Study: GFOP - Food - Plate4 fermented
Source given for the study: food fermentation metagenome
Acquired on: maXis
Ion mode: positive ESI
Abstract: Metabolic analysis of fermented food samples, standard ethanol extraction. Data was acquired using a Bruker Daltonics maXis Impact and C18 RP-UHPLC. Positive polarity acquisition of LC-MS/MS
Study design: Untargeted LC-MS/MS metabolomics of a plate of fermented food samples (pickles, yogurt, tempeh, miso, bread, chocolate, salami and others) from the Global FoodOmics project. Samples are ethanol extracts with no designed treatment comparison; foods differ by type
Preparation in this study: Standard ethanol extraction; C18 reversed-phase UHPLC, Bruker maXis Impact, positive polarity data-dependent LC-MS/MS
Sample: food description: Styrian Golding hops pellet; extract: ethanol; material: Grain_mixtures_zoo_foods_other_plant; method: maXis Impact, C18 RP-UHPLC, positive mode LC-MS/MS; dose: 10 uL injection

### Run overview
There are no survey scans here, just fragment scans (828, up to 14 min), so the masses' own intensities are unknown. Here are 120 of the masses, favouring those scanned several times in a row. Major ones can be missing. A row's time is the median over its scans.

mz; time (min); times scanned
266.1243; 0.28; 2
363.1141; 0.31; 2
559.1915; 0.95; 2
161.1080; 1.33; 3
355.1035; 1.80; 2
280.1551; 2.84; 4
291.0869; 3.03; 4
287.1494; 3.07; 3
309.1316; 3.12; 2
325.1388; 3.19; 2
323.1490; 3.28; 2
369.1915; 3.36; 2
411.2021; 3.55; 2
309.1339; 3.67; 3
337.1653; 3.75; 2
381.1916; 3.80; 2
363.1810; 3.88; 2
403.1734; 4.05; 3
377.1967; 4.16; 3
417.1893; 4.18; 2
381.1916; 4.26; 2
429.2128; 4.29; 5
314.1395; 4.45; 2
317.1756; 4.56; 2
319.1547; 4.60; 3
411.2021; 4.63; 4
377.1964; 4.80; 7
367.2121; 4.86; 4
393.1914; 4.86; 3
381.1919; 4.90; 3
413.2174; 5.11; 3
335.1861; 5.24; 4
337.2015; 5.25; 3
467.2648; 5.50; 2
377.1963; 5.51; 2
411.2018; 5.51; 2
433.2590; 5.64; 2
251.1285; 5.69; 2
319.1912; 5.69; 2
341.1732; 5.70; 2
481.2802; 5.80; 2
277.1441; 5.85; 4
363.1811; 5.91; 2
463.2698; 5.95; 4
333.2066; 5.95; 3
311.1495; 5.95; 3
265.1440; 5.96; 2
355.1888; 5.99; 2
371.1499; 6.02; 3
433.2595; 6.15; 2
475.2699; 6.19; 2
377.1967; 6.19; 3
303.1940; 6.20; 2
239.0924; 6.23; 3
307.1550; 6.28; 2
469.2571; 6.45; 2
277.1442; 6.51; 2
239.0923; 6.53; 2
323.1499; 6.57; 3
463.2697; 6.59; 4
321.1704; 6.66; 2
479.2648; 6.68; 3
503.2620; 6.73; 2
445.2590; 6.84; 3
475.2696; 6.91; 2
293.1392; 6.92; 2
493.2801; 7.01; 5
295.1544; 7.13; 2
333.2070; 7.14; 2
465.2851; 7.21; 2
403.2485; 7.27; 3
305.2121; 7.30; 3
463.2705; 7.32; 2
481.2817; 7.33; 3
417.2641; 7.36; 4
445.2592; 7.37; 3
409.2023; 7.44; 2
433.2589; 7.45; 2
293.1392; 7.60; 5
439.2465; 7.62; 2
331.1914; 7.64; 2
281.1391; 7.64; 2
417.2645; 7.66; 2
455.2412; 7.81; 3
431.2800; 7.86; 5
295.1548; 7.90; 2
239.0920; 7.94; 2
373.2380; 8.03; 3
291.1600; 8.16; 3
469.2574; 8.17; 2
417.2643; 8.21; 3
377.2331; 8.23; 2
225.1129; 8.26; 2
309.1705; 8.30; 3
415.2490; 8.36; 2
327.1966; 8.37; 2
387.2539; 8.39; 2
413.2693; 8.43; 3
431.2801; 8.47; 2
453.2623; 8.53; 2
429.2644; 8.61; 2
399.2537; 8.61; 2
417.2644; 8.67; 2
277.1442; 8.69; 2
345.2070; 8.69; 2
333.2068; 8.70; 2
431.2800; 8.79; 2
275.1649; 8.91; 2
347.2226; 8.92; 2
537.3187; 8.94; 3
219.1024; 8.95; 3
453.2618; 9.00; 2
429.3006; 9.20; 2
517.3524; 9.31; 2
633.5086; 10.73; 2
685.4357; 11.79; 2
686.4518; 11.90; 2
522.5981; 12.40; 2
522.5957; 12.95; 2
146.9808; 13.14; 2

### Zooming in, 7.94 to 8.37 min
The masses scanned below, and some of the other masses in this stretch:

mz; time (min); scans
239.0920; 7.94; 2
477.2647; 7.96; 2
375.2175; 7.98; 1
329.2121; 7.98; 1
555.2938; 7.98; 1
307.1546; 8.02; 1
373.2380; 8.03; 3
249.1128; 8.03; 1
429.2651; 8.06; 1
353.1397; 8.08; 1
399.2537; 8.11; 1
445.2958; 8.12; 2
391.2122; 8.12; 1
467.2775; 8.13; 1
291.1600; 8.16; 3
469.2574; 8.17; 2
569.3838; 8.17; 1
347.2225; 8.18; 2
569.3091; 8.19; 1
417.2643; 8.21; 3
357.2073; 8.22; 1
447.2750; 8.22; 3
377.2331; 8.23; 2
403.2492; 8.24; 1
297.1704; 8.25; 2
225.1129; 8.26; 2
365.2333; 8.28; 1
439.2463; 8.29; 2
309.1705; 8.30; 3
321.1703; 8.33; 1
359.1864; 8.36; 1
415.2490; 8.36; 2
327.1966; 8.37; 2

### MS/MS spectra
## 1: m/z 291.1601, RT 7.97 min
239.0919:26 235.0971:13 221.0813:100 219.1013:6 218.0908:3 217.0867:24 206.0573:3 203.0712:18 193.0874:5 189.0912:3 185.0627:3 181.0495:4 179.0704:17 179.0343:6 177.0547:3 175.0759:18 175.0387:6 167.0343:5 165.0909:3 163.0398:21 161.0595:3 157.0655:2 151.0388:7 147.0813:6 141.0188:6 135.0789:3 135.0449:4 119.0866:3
Likely formula C17H22O4 ([M+H]+, ion C17H23O4+). Confidence 0.70.
Peak assignments: 235.0971: C13H15O4+ | 221.0813: C12H13O4+ | 217.0867: C13H13O3+ | 203.0712: C12H11O3+ | 193.0874: C11H13O3+ | 179.0704: C10H11O3+ | 179.0343: C9H7O4+ | 175.0759: C11H11O2+ | 167.0343: C8H7O4+ | 163.0398: C9H7O3+ | 151.0388: C8H7O3+ | 147.0813: C10H11O+ | 141.0188: C6H5O4+ | 135.0449: C8H7O2+

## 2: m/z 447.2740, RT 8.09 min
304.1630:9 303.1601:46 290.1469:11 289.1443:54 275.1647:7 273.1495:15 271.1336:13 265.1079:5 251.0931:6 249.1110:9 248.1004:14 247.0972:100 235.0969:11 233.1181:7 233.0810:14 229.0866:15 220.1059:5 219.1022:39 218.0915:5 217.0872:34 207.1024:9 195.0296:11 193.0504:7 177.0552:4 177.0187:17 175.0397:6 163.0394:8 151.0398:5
Likely formula C26H38O6 ([M+H]+, ion C26H39O6+). Confidence 0.80.
Peak assignments: 303.1601: C18H23O4+ | 289.1443: C17H21O4+ | 275.1647: C17H23O3+ | 273.1495: C17H21O3+ | 271.1336: C17H19O3+ | 265.1079: C14H17O5+ | 251.0931: C13H15O5+ | 247.0972: C14H15O4+ | 235.0969: C13H15O4+ | 233.1181: C14H17O3+ | 233.0810: C13H13O4+ | 229.0866: C14H13O3+ | 219.1022: C13H15O3+ | 217.0872: C13H13O3+ | 207.1024: C12H15O3+ | 195.0296: C9H7O5+ | 193.0504: C10H9O4+ | 177.0552: C10H9O3+ | 177.0187: C9H5O4+ | 175.0397: C10H7O3+ | 163.0394: C9H7O3+ | 151.0398: C8H7O3+

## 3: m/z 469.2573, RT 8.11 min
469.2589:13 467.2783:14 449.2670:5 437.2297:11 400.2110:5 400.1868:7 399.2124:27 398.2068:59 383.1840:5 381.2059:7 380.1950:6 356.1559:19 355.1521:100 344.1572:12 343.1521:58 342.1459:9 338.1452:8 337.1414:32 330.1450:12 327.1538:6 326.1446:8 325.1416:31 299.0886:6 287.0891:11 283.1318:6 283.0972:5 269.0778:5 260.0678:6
Likely formula C26H38O6 ([M+Na]+, ion C26H38NaO6+). Confidence 0.86.
Peak assignments: 469.2589: precursor | 437.2297: C25H34NaO5+ | 398.2068: C22H31NaO5+• | 383.1840: C21H28NaO5+ | 355.1521: C19H24NaO5+ | 343.1521: C18H24NaO5+ | 337.1414: C19H22NaO4+ | 330.1450: C17H23NaO5+• | 325.1416: C18H22NaO4+ | 287.0891: C14H16NaO5+ | 283.1318: C16H20NaO3+

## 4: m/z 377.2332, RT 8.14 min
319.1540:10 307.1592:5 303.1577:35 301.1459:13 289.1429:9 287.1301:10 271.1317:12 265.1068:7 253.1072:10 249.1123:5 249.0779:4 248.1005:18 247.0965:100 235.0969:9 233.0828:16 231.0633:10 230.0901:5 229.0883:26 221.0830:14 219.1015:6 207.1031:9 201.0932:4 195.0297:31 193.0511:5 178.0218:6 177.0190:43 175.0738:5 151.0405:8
Likely formula C22H32O5 ([M+H]+, ion C22H33O5+). Confidence 0.94.
Peak assignments: 319.1540: C18H23O5+ | 253.1072: C13H17O5+ | 249.1123: C14H17O4+ | 249.0779: C13H13O5+ | 247.0965: C14H15O4+ | 235.0969: C13H15O4+ | 233.0828: C13H13O4+ | 221.0830: C12H13O4+ | 207.1031: C12H15O3+ | 195.0297: C9H7O5+ | 193.0511: C10H9O4+ | 177.0190: C9H5O4+ | 151.0405: C8H7O3+

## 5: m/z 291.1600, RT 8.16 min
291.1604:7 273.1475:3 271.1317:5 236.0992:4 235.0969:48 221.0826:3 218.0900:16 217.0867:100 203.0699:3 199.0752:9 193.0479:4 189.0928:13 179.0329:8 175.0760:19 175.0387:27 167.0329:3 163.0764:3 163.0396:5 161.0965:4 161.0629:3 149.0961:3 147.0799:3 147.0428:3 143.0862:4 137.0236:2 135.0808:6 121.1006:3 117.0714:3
Likely formula C17H22O4 ([M+H]+, ion C17H23O4+). Confidence 0.93.
Peak assignments: 291.1604: precursor | 235.0969: C13H15O4+ | 217.0867: C13H13O3+ | 189.0928: C12H13O2+ | 175.0760: C11H11O2+ | 163.0396: C9H7O3+ | 143.0862: C11H11+ | 135.0808: C9H11O+

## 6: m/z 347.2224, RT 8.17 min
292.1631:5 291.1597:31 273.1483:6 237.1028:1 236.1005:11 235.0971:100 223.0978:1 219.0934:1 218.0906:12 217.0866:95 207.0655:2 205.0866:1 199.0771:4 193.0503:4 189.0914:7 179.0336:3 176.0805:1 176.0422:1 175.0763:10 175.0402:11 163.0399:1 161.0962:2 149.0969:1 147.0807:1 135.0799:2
[M+H]+ of C21H30O4; a weak lead is Deoxyhumulone, CC(C)=CCc1c(O)c(CC=C(C)C)c(O)c(C(=O)CC(C)C)c1O or something close to it. Confidence 0.51.
Peak assignments: 291.1597: C17H23O4+ | 235.0971: C13H15O4+ | 217.0866: C13H13O3+ | 193.0503: C10H9O4+ | 189.0914: C12H13O2+ | 175.0763: C11H11O2+ | 175.0402: C10H7O3+
Candidates for C21H30O4 [M+H]+, with the chance of each: 0.26 Deoxyhumulone, CC(C)=CCc1c(O)c(CC=C(C)C)c(O)c(C(=O)CC(C)C)c1O | 0.13 deoxyadlupulone, CCC(C)C(=O)c1c(O)c(CC=C(C)C)c(O)c(CC=C(C)C)c1O | 0.61 none of these

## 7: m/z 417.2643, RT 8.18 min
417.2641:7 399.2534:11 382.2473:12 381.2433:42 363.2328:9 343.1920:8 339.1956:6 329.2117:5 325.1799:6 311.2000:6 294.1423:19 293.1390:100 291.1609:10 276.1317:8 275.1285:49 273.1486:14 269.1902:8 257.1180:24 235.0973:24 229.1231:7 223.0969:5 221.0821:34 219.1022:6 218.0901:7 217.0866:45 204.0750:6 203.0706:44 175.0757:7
Ion formula C25H37O5+; adduct and structure open. Confidence 1.00.
Peak assignments: 417.2641: precursor | 399.2534: C25H35O4+ | 381.2433: C25H33O3+ | 363.2328: C25H31O2+ | 343.1920: C21H27O4+ | 339.1956: C22H27O3+ | 329.2117: C21H29O3+ | 293.1390: C16H21O5+ | 291.1609: C17H23O4+ | 275.1285: C16H19O4+ | 273.1486: C17H21O3+ | 269.1902: C19H25O+ | 257.1180: C16H17O3+ | 235.0973: C13H15O4+ | 229.1231: C15H17O2+ | 223.0969: C12H15O4+ | 221.0821: C12H13O4+ | 219.1022: C13H15O3+ | 217.0866: C13H13O3+ | 203.0706: C12H11O3+ | 175.0757: C11H11O2+

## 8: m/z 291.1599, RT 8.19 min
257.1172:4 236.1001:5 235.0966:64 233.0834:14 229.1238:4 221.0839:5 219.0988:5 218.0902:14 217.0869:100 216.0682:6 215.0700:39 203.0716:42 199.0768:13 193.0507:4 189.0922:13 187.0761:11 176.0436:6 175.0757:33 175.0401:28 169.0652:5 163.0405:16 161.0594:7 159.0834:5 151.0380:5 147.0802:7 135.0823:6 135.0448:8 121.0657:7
Likely formula C17H22O4 ([M+H]+, ion C17H23O4+). Confidence 0.89.
Peak assignments: 257.1172: C16H17O3+ | 235.0966: C13H15O4+ | 229.1238: C15H17O2+ | 217.0869: C13H13O3+ | 203.0716: C12H11O3+ | 193.0507: C10H9O4+ | 189.0922: C12H13O2+ | 187.0761: C12H11O2+ | 175.0757: C11H11O2+ | 175.0401: C10H7O3+ | 163.0405: C9H7O3+ | 147.0802: C10H11O+ | 135.0448: C8H7O2+ | 121.0657: C8H9O+

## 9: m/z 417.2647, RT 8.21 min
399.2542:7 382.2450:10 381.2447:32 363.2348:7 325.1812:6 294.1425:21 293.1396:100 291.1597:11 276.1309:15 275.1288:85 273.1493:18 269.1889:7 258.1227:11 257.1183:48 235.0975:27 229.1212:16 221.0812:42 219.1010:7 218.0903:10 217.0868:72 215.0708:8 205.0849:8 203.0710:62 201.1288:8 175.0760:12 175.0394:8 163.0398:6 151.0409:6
[M+H]+ of C25H36O5; a weak lead is Colupox a, CC(C)=CCC1(CC=C(C)C)C(=O)C(C(=O)C(C)C)=C2OC(C(C)(C)O)CC2=C1O or something close to it. Confidence 0.51.
Peak assignments: 399.2542: C25H35O4+ | 381.2447: C25H33O3+ | 363.2348: C25H31O2+ | 293.1396: C16H21O5+ | 291.1597: C17H23O4+ | 275.1288: C16H19O4+ | 273.1493: C17H21O3+ | 257.1183: C16H17O3+ | 235.0975: C13H15O4+ | 221.0812: C12H13O4+ | 217.0868: C13H13O3+ | 215.0708: C13H11O3+ | 203.0710: C12H11O3+ | 201.1288: C14H17O+ | 175.0760: C11H11O2+ | 175.0394: C10H7O3+ | 163.0398: C9H7O3+
Candidates for C25H36O5 [M+H]+, with the chance of each: 0.32 Colupox a, CC(C)=CCC1(CC=C(C)C)C(=O)C(C(=O)C(C)C)=C2OC(C(C)(C)O)CC2=C1O | 0.07 CC(C)=CCC1=C2OC(C(C)(C)O)CC2(CC=C(C)C)C(=O)C(C(=O)C(C)C)=C1O | 0.03 Colupox b, CC(C)=CCC12CC(C(C)C)OC1=C(CC1OC1(C)C)C(O)=C(C(=O)C(C)C)C2=O | 0.58 none of these

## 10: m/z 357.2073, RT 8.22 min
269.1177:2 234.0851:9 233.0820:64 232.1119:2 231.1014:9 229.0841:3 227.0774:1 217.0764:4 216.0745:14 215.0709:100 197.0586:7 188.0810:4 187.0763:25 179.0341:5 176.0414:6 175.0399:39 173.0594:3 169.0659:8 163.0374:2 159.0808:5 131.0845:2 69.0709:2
Likely formula C22H28O4 ([M+H]+, ion C22H29O4+). Confidence 0.86.
Peak assignments: 233.0820: C13H13O4+ | 215.0709: C13H11O3+ | 187.0763: C12H11O2+ | 179.0341: C9H7O4+ | 175.0399: C10H7O3+ | 169.0659: C12H9O+ | 159.0808: C11H11O+
Candidates for C22H28O4 [M+H]+, with the chance of each: 0.18 C#CCCCc1cc(O)c(CC=C(C)CCC=C(C)C)c(O)c1C(=O)O | 0.82 none of these

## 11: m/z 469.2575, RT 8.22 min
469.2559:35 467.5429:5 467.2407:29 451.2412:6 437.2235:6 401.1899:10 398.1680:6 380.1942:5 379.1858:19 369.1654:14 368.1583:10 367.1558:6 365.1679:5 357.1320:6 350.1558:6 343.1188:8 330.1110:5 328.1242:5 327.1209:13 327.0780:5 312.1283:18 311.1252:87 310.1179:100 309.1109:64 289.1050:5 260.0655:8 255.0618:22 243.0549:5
Ion formula probably C26H38NaO6+.

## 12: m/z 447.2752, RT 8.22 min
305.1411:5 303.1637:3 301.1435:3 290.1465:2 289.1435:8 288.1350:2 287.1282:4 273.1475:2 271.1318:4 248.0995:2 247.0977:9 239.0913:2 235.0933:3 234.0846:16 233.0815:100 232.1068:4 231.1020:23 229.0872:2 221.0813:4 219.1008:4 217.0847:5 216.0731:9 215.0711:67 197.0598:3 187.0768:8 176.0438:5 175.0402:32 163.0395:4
Ion formula C26H39O6+; adduct and structure open. Confidence 0.95.
Peak assignments: 305.1411: C17H21O5+ | 289.1435: C17H21O4+ | 287.1282: C17H19O4+ | 247.0977: C14H15O4+ | 233.0815: C13H13O4+ | 231.1020: C14H15O3+ | 221.0813: C12H13O4+ | 215.0711: C13H11O3+ | 187.0768: C12H11O2+ | 175.0402: C10H7O3+ | 163.0395: C9H7O3+

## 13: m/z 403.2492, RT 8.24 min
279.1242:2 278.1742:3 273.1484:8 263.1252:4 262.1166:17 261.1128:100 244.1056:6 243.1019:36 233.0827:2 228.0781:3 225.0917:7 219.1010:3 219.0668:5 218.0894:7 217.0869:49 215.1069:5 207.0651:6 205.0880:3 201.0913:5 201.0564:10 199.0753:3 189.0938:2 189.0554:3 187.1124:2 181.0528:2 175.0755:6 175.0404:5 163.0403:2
Likely formula C24H34O5 ([M+H]+, ion C24H35O5+). Confidence 0.90.
Peak assignments: 261.1128: C15H17O4+ | 243.1019: C15H15O3+ | 219.0668: C12H11O4+ | 217.0869: C13H13O3+ | 215.1069: C14H15O2+ | 207.0651: C11H11O4+ | 201.0913: C13H13O2+ | 201.0564: C12H9O3+ | 175.0755: C11H11O2+ | 175.0404: C10H7O3+

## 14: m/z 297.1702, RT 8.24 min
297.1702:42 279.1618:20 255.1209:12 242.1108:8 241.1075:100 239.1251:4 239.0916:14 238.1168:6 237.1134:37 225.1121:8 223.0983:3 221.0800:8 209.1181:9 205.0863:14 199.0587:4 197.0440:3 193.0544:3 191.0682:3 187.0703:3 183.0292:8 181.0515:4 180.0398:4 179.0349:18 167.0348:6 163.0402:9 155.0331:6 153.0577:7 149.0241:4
Likely formula C16H24O5 ([M+H]+, ion C16H25O5+). Confidence 0.78.
Peak assignments: 297.1702: precursor | 279.1618: C16H23O4+ | 241.1075: C12H17O5+ | 239.0916: C12H15O5+ | 237.1134: C13H17O4+ | 225.1121: C12H17O4+ | 209.1181: C12H17O3+ | 183.0292: C8H7O5+ | 167.0348: C8H7O4+ | 163.0402: C9H7O3+
Candidates for C16H24O5 [M+H]+, with the chance of each: 0.12 CC(C)CCc1c(O)c(O)c(O)c(C(=O)CC(C)C)c1O (in silico) | 0.88 none of these

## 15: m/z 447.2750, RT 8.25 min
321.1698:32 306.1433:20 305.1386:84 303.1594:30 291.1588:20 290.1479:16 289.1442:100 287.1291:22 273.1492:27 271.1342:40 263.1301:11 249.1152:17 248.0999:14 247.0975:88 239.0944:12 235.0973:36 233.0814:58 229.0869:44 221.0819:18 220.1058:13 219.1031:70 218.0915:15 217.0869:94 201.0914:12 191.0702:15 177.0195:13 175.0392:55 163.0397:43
Likely formula C26H38O6 ([M+H]+, ion C26H39O6+). Confidence 0.82.
Peak assignments: 321.1698: C18H25O5+ | 305.1386: C17H21O5+ | 303.1594: C18H23O4+ | 289.1442: C17H21O4+ | 287.1291: C17H19O4+ | 273.1492: C17H21O3+ | 271.1342: C17H19O3+ | 263.1301: C15H19O4+ | 247.0975: C14H15O4+ | 235.0973: C13H15O4+ | 233.0814: C13H13O4+ | 229.0869: C14H13O3+ | 221.0819: C12H13O4+ | 219.1031: C13H15O3+ | 217.0869: C13H13O3+ | 201.0914: C13H13O2+ | 191.0702: C11H11O3+ | 177.0195: C9H5O4+ | 175.0392: C10H7O3+ | 163.0397: C9H7O3+

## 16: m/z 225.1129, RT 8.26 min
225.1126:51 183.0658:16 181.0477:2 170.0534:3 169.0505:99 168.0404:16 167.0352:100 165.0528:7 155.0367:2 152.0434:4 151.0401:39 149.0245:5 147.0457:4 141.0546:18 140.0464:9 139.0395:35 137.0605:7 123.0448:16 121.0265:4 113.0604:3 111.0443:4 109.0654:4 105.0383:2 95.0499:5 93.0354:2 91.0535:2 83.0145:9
Ion formula C12H17O4+; adduct and structure open. Confidence 1.00.
Peak assignments: 225.1126: precursor | 183.0658: C9H11O4+ | 169.0505: C8H9O4+ | 167.0352: C8H7O4+ | 151.0401: C8H7O3+ | 141.0546: C7H9O3+ | 139.0395: C7H7O3+ | 137.0605: C8H9O2+ | 123.0448: C7H7O2+ | 95.0499: C6H7O+

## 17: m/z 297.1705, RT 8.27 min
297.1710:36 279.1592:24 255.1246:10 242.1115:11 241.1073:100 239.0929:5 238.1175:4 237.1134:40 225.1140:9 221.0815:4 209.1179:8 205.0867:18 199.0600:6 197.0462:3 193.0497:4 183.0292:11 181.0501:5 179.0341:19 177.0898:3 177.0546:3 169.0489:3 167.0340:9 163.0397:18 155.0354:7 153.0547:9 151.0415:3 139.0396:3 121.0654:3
Ion formula probably C16H25O5+. Confidence 0.79.
Peak assignments: 297.1710: precursor | 279.1592: C16H23O4+ | 255.1246: C13H19O5+ | 241.1073: C12H17O5+ | 239.0929: C12H15O5+ | 237.1134: C13H17O4+ | 225.1140: C12H17O4+ | 209.1179: C12H17O3+ | 183.0292: C8H7O5+ | 181.0501: C9H9O4+ | 167.0340: C8H7O4+ | 163.0397: C9H7O3+ | 155.0354: C7H7O4+ | 153.0547: C8H9O3+

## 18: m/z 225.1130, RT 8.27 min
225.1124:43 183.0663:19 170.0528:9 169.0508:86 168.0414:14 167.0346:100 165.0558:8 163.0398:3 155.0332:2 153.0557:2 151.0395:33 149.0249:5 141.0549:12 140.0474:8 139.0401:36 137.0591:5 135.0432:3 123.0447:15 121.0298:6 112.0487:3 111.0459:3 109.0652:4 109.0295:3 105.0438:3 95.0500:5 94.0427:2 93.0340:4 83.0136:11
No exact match. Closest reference: phlorisovalerophenone, CC(C)CC(=O)c1c(O)cc(O)cc1O ([M+H]+ 211.0965), shifted by +14.0157 (+CH2). Formula C12H16O4, [M+H]+. Treat the relationship as a lead only.
Peak assignments: 225.1124: precursor | 183.0663: C9H11O4+ | 169.0508: C8H9O4+ | 167.0346: C8H7O4+ | 165.0558: C9H9O3+ | 163.0398: C9H7O3+ | 153.0557: C8H9O3+ | 151.0395: C8H7O3+ | 141.0549: C7H9O3+ | 139.0401: C7H7O3+ | 123.0447: C7H7O2+ | 121.0298: C7H5O2+ | 109.0652: C7H9O+ | 109.0295: C6H5O2+ | 95.0500: C6H7O+ | 93.0340: C6H5O+

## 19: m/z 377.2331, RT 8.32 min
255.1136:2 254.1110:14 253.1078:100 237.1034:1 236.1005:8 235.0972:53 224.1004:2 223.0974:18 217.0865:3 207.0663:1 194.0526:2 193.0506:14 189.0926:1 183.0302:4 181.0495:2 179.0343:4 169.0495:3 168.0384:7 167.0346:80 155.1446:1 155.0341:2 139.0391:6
Likely formula C22H32O5 ([M+H]+, ion C22H33O5+). Confidence 0.87.
Peak assignments: 253.1078: C13H17O5+ | 235.0972: C13H15O4+ | 223.0974: C12H15O4+ | 193.0506: C10H9O4+ | 183.0302: C8H7O5+ | 179.0343: C9H7O4+ | 167.0346: C8H7O4+ | 139.0391: C7H7O3+
Candidates for C22H32O5 [M+H]+, with the chance of each: 0.18 CC(C)=CCC1=C(O)C(O)(CC=C(C)C)C(=O)C(C(=O)CCC(C)C)=C1O | 0.05 CCCCCC(=O)C1=C(O)C(CC=C(C)C)=C(O)C(O)(CC=C(C)C)C1=O | 0.04 CCC(C)CC(=O)C1=C(O)C(CC=C(C)C)=C(O)C(O)(CC=C(C)C)C1=O | 0.73 none of these

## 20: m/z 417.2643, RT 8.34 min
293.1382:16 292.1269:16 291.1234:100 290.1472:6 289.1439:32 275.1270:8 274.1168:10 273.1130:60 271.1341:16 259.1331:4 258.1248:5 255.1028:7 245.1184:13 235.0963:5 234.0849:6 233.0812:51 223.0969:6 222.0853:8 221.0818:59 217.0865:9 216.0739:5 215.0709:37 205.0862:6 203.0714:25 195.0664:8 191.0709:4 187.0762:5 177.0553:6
Likely formula C25H36O5 ([M+H]+, ion C25H37O5+). Confidence 0.81.
Peak assignments: 291.1234: C16H19O5+ | 289.1439: C17H21O4+ | 273.1130: C16H17O4+ | 271.1341: C17H19O3+ | 259.1331: C16H19O3+ | 245.1184: C15H17O3+ | 233.0812: C13H13O4+ | 223.0969: C12H15O4+ | 221.0818: C12H13O4+ | 217.0865: C13H13O3+ | 215.0709: C13H11O3+ | 205.0862: C12H13O3+ | 203.0714: C12H11O3+ | 195.0664: C10H11O4+ | 187.0762: C12H11O2+ | 177.0553: C10H9O3+
Candidates for C25H36O5 [M+H]+, with the chance of each: 0.38 Colupox a, CC(C)=CCC1(CC=C(C)C)C(=O)C(C(=O)C(C)C)=C2OC(C(C)(C)O)CC2=C1O | 0.08 Garcinielliptone HD, CC(C)=CCC1(CC=C(C)C)C(=O)C2=C(OC(C(C)(C)O)C2)C(=C(O)C(C)C)C1=O | 0.54 none of these

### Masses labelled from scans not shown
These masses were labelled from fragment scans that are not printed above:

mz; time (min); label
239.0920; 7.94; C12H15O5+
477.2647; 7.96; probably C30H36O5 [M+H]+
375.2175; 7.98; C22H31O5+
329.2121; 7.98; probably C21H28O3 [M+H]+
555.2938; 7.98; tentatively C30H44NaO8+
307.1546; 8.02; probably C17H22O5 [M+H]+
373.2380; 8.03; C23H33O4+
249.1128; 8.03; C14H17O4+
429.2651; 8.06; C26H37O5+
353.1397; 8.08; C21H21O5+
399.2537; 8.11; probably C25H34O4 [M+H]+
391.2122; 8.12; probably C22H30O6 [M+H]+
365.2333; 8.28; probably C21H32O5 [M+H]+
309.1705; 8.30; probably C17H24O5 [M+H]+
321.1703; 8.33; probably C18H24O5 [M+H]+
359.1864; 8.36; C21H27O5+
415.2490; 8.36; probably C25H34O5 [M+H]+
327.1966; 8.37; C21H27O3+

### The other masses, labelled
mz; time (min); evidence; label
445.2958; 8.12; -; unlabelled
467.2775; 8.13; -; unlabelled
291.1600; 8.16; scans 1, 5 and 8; probably C17H22O4 [M+H]+
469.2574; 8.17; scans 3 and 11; probably C26H38O6 [M+Na]+
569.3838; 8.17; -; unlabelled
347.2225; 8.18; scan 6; tentatively Deoxyhumulone or an isomer, C21H30O4 [M+H]+
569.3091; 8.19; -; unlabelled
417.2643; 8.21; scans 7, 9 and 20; tentatively Colupox a or an isomer, C25H36O5 [M+H]+
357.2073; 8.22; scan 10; probably C22H28O4 [M+H]+
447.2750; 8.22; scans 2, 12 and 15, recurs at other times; probably C26H38O6 [M+H]+ (perhaps background, or a peak's tail)
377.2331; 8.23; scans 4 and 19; probably C22H32O5 [M+H]+
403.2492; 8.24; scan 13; probably C24H34O5 [M+H]+
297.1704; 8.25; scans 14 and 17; probably C16H24O5 [M+H]+
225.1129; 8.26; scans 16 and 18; probably C12H16O4 [M+H]+
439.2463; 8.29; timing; probably [M+Na]+ of the molecule that gives 417.2643 (tentatively Colupox a or an isomer)

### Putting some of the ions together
- At 8.21 min, 2 masses probably come from one molecule, tentatively Colupox a or an isomer (C25H36O5): 417.2643 [M+H]+ and 439.2463 [M+Na]+.